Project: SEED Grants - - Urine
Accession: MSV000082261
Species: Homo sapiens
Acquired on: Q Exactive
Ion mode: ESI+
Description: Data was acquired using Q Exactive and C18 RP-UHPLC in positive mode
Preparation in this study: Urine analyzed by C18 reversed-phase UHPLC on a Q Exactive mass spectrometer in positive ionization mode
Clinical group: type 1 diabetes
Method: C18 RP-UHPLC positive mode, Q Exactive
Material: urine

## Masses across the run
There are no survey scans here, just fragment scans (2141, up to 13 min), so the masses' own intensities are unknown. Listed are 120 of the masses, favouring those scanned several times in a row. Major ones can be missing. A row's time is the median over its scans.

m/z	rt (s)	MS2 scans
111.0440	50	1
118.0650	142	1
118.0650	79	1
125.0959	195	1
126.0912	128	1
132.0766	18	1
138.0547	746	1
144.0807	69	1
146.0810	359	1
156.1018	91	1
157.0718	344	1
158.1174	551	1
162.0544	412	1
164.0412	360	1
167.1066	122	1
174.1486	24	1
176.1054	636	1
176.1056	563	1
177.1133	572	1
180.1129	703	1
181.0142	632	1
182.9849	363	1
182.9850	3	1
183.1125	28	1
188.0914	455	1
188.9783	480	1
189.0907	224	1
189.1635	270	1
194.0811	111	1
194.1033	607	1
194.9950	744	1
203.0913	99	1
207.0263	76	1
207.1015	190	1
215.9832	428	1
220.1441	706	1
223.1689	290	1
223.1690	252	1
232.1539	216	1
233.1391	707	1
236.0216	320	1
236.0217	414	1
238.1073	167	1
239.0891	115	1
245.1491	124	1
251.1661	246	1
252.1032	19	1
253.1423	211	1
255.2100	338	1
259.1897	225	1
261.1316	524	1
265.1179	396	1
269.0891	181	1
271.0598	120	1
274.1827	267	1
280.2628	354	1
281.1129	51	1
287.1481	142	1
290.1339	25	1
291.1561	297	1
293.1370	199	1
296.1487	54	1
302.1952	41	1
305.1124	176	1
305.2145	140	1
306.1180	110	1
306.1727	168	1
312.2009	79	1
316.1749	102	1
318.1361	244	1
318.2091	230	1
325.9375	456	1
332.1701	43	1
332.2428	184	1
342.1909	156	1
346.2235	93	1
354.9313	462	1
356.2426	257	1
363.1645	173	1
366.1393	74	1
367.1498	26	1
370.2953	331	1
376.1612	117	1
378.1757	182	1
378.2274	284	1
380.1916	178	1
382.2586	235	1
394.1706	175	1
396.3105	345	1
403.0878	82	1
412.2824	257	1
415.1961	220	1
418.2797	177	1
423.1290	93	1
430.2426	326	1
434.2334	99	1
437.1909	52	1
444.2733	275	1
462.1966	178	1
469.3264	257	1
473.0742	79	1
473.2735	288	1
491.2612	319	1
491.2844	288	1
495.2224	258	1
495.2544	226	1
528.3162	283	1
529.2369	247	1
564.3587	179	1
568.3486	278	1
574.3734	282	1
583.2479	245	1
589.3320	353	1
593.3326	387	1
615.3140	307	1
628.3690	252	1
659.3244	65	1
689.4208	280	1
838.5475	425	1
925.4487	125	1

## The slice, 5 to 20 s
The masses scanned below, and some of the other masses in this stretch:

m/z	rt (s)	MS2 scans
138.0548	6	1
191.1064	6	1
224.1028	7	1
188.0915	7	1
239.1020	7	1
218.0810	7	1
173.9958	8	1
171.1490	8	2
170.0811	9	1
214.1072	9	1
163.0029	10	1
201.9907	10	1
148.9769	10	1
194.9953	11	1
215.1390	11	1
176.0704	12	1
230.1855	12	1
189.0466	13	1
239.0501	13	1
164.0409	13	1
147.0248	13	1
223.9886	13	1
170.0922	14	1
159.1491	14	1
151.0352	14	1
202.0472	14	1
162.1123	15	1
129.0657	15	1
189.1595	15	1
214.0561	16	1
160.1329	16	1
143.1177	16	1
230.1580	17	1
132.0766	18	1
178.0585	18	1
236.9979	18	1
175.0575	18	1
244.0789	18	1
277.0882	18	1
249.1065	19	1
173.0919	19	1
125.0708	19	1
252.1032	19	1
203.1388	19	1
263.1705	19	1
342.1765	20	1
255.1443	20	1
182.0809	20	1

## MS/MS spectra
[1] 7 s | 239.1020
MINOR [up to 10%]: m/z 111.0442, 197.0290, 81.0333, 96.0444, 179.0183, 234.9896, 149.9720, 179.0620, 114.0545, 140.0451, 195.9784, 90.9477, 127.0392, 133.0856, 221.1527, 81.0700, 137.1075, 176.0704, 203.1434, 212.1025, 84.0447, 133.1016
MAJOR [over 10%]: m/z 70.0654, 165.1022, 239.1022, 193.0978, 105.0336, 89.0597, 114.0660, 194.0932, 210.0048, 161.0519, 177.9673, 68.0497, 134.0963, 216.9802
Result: Likely formula C11H14N2O4 ([M+H]+, ion C11H15N2O4+). (p = 0.94).
Peak assignments:
  239.1022 precursor
  193.0978 C10H13N2O2+ (CH2O2 lost)
  165.1022 C9H13N2O+ (C2H2O3 lost)
  134.0963 C9H12N+
  127.0392 C6H7O3+
  114.0545 C5H8NO2+
  111.0442 C6H7O2+
  105.0336 C7H5O+
  96.0444 C5H6NO+
  89.0597 C4H9O2+
  81.0333 C5H5O+
  70.0654 C4H8N+
  68.0497 C4H6N+
Possible structures for C11H14N2O4 [M+H]+ (probability):
  0.05 O=C(O)C1CCC2C(=O)N3CCCC3C(=O)N12 (in silico)
  0.05 O=C1OC2(OC(=O)C3CCCN32)N2CCCC12
  0.90 not listed

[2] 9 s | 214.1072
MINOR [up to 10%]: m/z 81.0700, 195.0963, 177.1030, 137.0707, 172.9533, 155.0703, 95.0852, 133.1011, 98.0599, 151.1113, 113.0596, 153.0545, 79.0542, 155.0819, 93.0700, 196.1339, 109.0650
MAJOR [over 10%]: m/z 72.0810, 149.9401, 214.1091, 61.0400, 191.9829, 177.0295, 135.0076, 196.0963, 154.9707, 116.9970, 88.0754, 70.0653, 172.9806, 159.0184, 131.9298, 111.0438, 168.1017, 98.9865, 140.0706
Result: Tentative composition C10H16NO4+.

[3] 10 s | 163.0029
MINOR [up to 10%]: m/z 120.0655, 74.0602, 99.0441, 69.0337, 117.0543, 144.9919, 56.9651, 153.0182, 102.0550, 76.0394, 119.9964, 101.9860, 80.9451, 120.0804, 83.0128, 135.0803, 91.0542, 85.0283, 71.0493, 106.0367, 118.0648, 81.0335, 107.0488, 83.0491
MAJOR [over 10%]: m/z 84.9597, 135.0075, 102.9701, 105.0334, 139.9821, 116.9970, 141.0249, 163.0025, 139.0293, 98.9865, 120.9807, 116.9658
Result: Likely calcium adduct ion: CaC3H6N3ONa+. (p = 0.55)

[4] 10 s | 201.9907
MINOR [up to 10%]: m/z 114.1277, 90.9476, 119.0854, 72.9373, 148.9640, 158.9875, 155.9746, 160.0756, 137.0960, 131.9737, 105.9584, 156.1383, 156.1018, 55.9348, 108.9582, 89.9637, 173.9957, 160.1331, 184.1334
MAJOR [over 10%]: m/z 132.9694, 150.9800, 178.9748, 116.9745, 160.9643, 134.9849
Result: Reads as inorganic or metal-containing ion. (p = 0.80)

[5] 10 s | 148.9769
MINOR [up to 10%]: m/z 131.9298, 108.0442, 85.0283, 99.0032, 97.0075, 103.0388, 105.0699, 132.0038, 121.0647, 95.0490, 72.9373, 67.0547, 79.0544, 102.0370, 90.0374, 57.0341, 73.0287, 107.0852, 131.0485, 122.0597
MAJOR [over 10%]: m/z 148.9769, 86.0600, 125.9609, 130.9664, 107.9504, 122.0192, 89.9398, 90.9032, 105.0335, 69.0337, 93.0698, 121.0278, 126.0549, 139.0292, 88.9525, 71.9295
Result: Likely iron adduct ion: FeC2H7NO3+. (p = 0.97)

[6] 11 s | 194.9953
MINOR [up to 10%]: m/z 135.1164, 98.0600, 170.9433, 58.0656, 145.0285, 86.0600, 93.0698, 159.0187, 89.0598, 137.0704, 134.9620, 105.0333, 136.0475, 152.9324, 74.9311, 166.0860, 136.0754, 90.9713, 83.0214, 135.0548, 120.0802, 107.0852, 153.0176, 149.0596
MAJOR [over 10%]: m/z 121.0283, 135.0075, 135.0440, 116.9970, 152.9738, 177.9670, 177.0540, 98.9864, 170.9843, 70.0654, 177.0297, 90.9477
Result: Likely calcium adduct ion: CaC2H8N4O2Cl+. (p = 0.67)

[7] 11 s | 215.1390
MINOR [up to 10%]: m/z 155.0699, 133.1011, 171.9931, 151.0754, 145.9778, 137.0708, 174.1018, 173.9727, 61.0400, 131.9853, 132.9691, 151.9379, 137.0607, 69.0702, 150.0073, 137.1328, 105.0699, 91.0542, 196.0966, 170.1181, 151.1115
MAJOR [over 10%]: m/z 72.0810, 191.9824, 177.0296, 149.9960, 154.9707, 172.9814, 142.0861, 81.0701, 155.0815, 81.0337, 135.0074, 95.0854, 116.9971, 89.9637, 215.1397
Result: Likely formula C10H18N2O3 ([M+H]+, ion C10H19N2O3+). This scan alone may not settle the call. (p = 0.73).
Peak assignments:
  215.1397 precursor
  155.0815 C7H11N2O2+ (C3H8O lost)
  155.0699 C8H11O3+ (C2H8N2 lost)
  151.0754 C9H11O2+
  142.0861 C7H12NO2+ (C3H7NO lost)
  137.0708 C7H9N2O+
  95.0854 C7H11+
  81.0701 C6H9+
  81.0337 C5H5O+
  72.0810 C4H10N+

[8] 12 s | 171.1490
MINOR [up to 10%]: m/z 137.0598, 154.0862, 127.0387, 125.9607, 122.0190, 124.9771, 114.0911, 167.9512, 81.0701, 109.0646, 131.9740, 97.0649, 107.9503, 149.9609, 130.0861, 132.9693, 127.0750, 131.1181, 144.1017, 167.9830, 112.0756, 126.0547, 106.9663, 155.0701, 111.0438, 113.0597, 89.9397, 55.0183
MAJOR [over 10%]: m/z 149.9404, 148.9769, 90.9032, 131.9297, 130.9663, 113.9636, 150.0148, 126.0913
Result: Tentative composition C9H19N2O+. This scan alone may not settle the call. Much of the strong signal is not assigned to this ion.

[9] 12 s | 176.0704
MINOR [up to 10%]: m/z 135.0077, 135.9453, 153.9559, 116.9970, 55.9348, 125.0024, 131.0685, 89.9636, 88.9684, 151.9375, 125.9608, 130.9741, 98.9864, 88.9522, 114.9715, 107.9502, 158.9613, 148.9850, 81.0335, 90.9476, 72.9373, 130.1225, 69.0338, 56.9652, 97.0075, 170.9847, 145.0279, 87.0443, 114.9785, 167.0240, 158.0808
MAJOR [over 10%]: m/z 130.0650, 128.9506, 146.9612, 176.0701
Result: [M+H]+ of C10H9NO2; best candidate, uncertain: Indole-3-acetic acid, O=C(O)Cc1c[nH]c2ccccc12. (p = 0.55).
Peak assignments:
  176.0701 precursor
  130.0650 C9H8N+ (CH2O2 lost)
Possible structures for C10H9NO2 [M+H]+ (probability):
  0.55 Indole-3-acetic acid, O=C(O)Cc1c[nH]c2ccccc12
  0.45 not listed

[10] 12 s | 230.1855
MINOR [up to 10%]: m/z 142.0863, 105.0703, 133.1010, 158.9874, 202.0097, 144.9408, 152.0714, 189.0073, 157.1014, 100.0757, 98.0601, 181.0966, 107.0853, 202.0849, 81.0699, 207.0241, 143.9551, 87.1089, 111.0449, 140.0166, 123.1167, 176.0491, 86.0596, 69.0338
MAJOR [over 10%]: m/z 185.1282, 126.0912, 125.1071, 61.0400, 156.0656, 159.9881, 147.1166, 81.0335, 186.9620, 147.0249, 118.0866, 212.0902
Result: Tentative composition C11H24N3O2+. (p = 0.57).
Peak assignments:
  185.1282 C9H17N2O2+ (C2H7N lost)
  142.0863 C7H12NO2+ (C4H12N2 lost)
  133.1010 C10H13+
  126.0912 C7H12NO+
  125.1071 C7H13N2+
  123.1167 C9H15+
  118.0866 C5H12NO2+
  111.0449 C6H7O2+
  107.0853 C8H11+
  105.0703 C8H9+
  100.0757 C5H10NO+
  98.0601 C5H8NO+
  86.0596 C4H8NO+
  81.0699 C6H9+
  81.0335 C5H5O+
  69.0338 C4H5O+

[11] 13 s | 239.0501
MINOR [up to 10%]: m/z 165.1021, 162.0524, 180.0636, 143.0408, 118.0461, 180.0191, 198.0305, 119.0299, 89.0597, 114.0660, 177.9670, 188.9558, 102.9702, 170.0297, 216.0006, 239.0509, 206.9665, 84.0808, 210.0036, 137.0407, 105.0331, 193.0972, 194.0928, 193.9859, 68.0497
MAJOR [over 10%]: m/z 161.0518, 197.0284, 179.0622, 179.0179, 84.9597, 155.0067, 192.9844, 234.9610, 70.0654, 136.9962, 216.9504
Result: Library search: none. No confident formula. By mass alone: 70.0654 C4H8N+.

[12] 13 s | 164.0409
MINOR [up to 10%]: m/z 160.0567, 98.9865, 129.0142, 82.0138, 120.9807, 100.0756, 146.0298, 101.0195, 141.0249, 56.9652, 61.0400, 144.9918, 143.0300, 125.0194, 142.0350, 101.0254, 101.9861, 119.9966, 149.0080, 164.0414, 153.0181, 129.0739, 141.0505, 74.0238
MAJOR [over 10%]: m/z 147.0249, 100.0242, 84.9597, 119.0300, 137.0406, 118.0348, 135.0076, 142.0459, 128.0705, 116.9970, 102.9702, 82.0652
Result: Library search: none. No confident formula. Losses from the precursor: CH2O2 to 118.0348, CH2O2 + H2O to 100.0242.

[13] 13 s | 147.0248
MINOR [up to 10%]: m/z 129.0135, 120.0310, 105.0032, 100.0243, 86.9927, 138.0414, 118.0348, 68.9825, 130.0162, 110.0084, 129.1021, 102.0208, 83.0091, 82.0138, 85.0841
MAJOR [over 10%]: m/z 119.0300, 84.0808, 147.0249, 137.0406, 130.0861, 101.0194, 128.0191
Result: Likely magnesium adduct ion: MgC2H7N2O4+. (p = 0.55)

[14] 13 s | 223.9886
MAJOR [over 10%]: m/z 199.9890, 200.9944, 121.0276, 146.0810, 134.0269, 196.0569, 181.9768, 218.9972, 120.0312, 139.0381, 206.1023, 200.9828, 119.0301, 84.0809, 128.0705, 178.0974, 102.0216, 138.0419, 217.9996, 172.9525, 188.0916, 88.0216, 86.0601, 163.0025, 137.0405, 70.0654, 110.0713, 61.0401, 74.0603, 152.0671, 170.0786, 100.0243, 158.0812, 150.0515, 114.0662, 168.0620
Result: Reads as inorganic or metal-containing ion. This scan alone may not settle the call. (p = 0.54)

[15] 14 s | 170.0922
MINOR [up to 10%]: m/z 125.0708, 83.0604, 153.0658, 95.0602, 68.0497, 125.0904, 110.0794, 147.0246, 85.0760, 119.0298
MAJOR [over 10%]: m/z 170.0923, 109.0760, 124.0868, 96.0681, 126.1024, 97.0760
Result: Neutral formula C7H11N3O2 ([M+H]+); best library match 3-methylhistidine, SMILES Cn1cncc1CC(N)C(=O)O. Alternative with the same formula: 1-Methyl-L-histidine (Cn1cnc(CC(N)C(=O)O)c1).
Peak assignments:
  170.0923 precursor
  153.0658 C7H9N2O2+ (NH3 lost)
  126.1024 C6H12N3+ (CO2 lost)
  125.0708 C6H9N2O+ (CH3NO lost)
  124.0868 C6H10N3+ (CH2O2 lost)
  109.0760 C6H9N2+ (CH3NO2 lost)
  97.0760 C5H9N2+ (C2H3NO2 lost)
  95.0602 C5H7N2+ (C2H5NO2 lost)
  85.0760 C4H9N2+ (C3H3NO2 lost)
  83.0604 C4H7N2+ (C3H5NO2 lost)
  68.0497 C4H6N+

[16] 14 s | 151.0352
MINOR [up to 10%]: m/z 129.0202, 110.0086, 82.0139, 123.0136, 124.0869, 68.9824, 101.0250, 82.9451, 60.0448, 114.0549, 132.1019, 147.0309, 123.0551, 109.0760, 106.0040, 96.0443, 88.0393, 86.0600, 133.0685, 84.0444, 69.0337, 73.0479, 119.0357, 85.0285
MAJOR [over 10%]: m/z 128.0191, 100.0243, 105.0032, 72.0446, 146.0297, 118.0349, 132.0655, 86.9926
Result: Likely magnesium adduct ion: MgC5H7N2O2+. (p = 0.79)

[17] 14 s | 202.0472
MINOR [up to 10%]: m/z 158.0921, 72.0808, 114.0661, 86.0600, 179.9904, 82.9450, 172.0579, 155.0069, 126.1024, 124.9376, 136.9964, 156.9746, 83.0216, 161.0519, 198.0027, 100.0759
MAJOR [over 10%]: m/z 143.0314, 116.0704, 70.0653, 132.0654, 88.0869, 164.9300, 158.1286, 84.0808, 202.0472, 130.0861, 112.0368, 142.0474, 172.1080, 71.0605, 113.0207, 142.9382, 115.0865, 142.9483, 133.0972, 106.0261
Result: Tentative composition C9H9NNaO3+. Another ion of the same compound would help confirm this. Much of the strong signal is not assigned to this ion.

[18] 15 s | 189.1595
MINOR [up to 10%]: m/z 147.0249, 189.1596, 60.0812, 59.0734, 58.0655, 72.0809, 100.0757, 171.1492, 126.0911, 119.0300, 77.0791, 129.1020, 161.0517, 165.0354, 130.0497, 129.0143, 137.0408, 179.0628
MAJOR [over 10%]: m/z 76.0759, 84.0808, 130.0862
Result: The ion is C9H21N2O2+. (p = 1.00).
Peak assignments:
  189.1596 precursor
  130.0862 C6H12NO2+ (C3H9N lost)
  84.0808 C5H10N+
  76.0759 C3H10NO+
  60.0812 C3H10N+

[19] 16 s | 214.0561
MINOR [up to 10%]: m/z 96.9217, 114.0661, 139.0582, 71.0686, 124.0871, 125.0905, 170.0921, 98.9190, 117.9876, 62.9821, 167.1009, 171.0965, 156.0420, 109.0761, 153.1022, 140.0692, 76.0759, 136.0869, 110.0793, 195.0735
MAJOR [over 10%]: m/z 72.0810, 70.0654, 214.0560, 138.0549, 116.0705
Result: Elutes with scan 15, and together they fit one molecule, C7H11N3O2, as [M+H]+ there and [M+2Na-H]+ here. Going by this scan only: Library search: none. No confident formula. By mass alone: 114.0661 C4H8N3O+.

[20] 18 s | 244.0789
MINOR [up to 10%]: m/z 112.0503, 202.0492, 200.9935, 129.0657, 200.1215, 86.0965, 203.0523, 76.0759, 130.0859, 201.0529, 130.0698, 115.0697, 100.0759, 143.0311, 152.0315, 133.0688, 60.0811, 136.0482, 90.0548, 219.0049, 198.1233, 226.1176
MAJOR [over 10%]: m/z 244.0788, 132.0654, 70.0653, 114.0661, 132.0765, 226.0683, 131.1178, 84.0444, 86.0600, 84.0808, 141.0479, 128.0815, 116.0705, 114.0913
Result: Likely formula C8H15NO6 ([M+Na]+, ion C8H15NNaO6+). (p = 0.92).
Peak assignments:
  244.0788 precursor
  226.0683 C8H13NNaO5+ (H2O lost)
  203.0523 C6H12NaO6+ (C2H3N lost)
  152.0315 C5H7NNaO3+ (C3H8O3 lost)
  143.0311 C4H8NaO4+
  132.0654 C5H10NO3+
  130.0859 C6H12NO2+
  116.0705 C5H10NO2+
  114.0913 C6H12NO+
  100.0759 C5H10NO+
  90.0548 C3H8NO2+
  86.0965 C5H12N+
  86.0600 C4H8NO+
  84.0808 C5H10N+
  84.0444 C4H6NO+
  76.0759 C3H10NO+
  70.0653 C4H8N+
  60.0811 C3H10N+
Possible structures for C8H15NO6 [M+Na]+ (probability):
  0.06 N-acetylglucosamine, CC(=O)NC1C(O)OC(CO)C(O)C1O
  0.05 N-Acetyl-D-Mannosamine, CC(=O)NC(C=O)C(O)C(O)C(O)CO
  0.89 not listed

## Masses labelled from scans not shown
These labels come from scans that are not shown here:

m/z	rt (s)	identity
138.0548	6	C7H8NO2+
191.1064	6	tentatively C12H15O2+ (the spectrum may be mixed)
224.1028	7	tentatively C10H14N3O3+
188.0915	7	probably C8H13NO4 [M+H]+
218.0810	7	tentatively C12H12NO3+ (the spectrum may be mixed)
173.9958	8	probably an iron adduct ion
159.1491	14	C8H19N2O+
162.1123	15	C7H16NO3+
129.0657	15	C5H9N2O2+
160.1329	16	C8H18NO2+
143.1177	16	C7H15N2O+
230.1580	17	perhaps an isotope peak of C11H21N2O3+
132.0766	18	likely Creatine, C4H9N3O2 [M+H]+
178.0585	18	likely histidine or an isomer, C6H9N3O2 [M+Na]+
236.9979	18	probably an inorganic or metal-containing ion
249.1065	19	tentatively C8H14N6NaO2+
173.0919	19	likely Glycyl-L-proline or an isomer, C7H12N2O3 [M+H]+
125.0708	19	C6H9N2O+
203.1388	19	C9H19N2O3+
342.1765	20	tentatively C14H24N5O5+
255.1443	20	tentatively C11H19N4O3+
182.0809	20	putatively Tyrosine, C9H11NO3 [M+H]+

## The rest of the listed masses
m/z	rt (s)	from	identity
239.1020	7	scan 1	probably C11H14N2O4 [M+H]+
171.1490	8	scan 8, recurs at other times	tentatively C9H19N2O+ (the spectrum may be mixed) (perhaps background, or a peak's tail)
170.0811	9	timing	probably [M+H-H2O]+ of the molecule that gives 188.0915 (C8H13NO4)
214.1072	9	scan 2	tentatively C10H16NO4+
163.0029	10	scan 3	probably a calcium adduct ion
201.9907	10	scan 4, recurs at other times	probably an inorganic or metal-containing ion (perhaps background, or a peak's tail)
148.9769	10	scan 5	probably an iron adduct ion
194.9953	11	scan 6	probably a calcium adduct ion
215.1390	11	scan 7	probably C10H18N2O3 [M+H]+
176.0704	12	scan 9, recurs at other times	tentatively Indole-3-acetic acid, C10H9NO2 [M+H]+ (perhaps background, or a peak's tail)
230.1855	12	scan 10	tentatively C11H24N3O2+
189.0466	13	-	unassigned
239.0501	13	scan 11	unassigned
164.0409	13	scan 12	unassigned
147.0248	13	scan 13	probably a magnesium adduct ion
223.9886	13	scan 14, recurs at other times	probably an inorganic or metal-containing ion (perhaps background, or a peak's tail)
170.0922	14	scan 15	putatively 3-methylhistidine or an isomer, C7H11N3O2 [M+H]+
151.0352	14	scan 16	probably a magnesium adduct ion
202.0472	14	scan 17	tentatively C9H9NNaO3+ (the spectrum may be mixed)
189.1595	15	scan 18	C9H21N2O2+
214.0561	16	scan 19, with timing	probably [M+2Na-H]+ of the molecule that gives 170.0922 (putatively 3-methylhistidine or an isomer)
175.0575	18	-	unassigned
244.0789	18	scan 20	probably C8H15NO6 [M+Na]+
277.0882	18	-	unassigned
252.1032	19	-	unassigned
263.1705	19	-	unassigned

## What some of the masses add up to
- At 7 s, 2 masses probably come from one molecule, C8H13NO4: 188.0915 [M+H]+ and 170.0811 [M+H-H2O]+.
- At 14 s, 2 masses probably come from one molecule, putatively 3-methylhistidine or an isomer (C7H11N3O2): 170.0922 [M+H]+ and 214.0561 [M+2Na-H]+.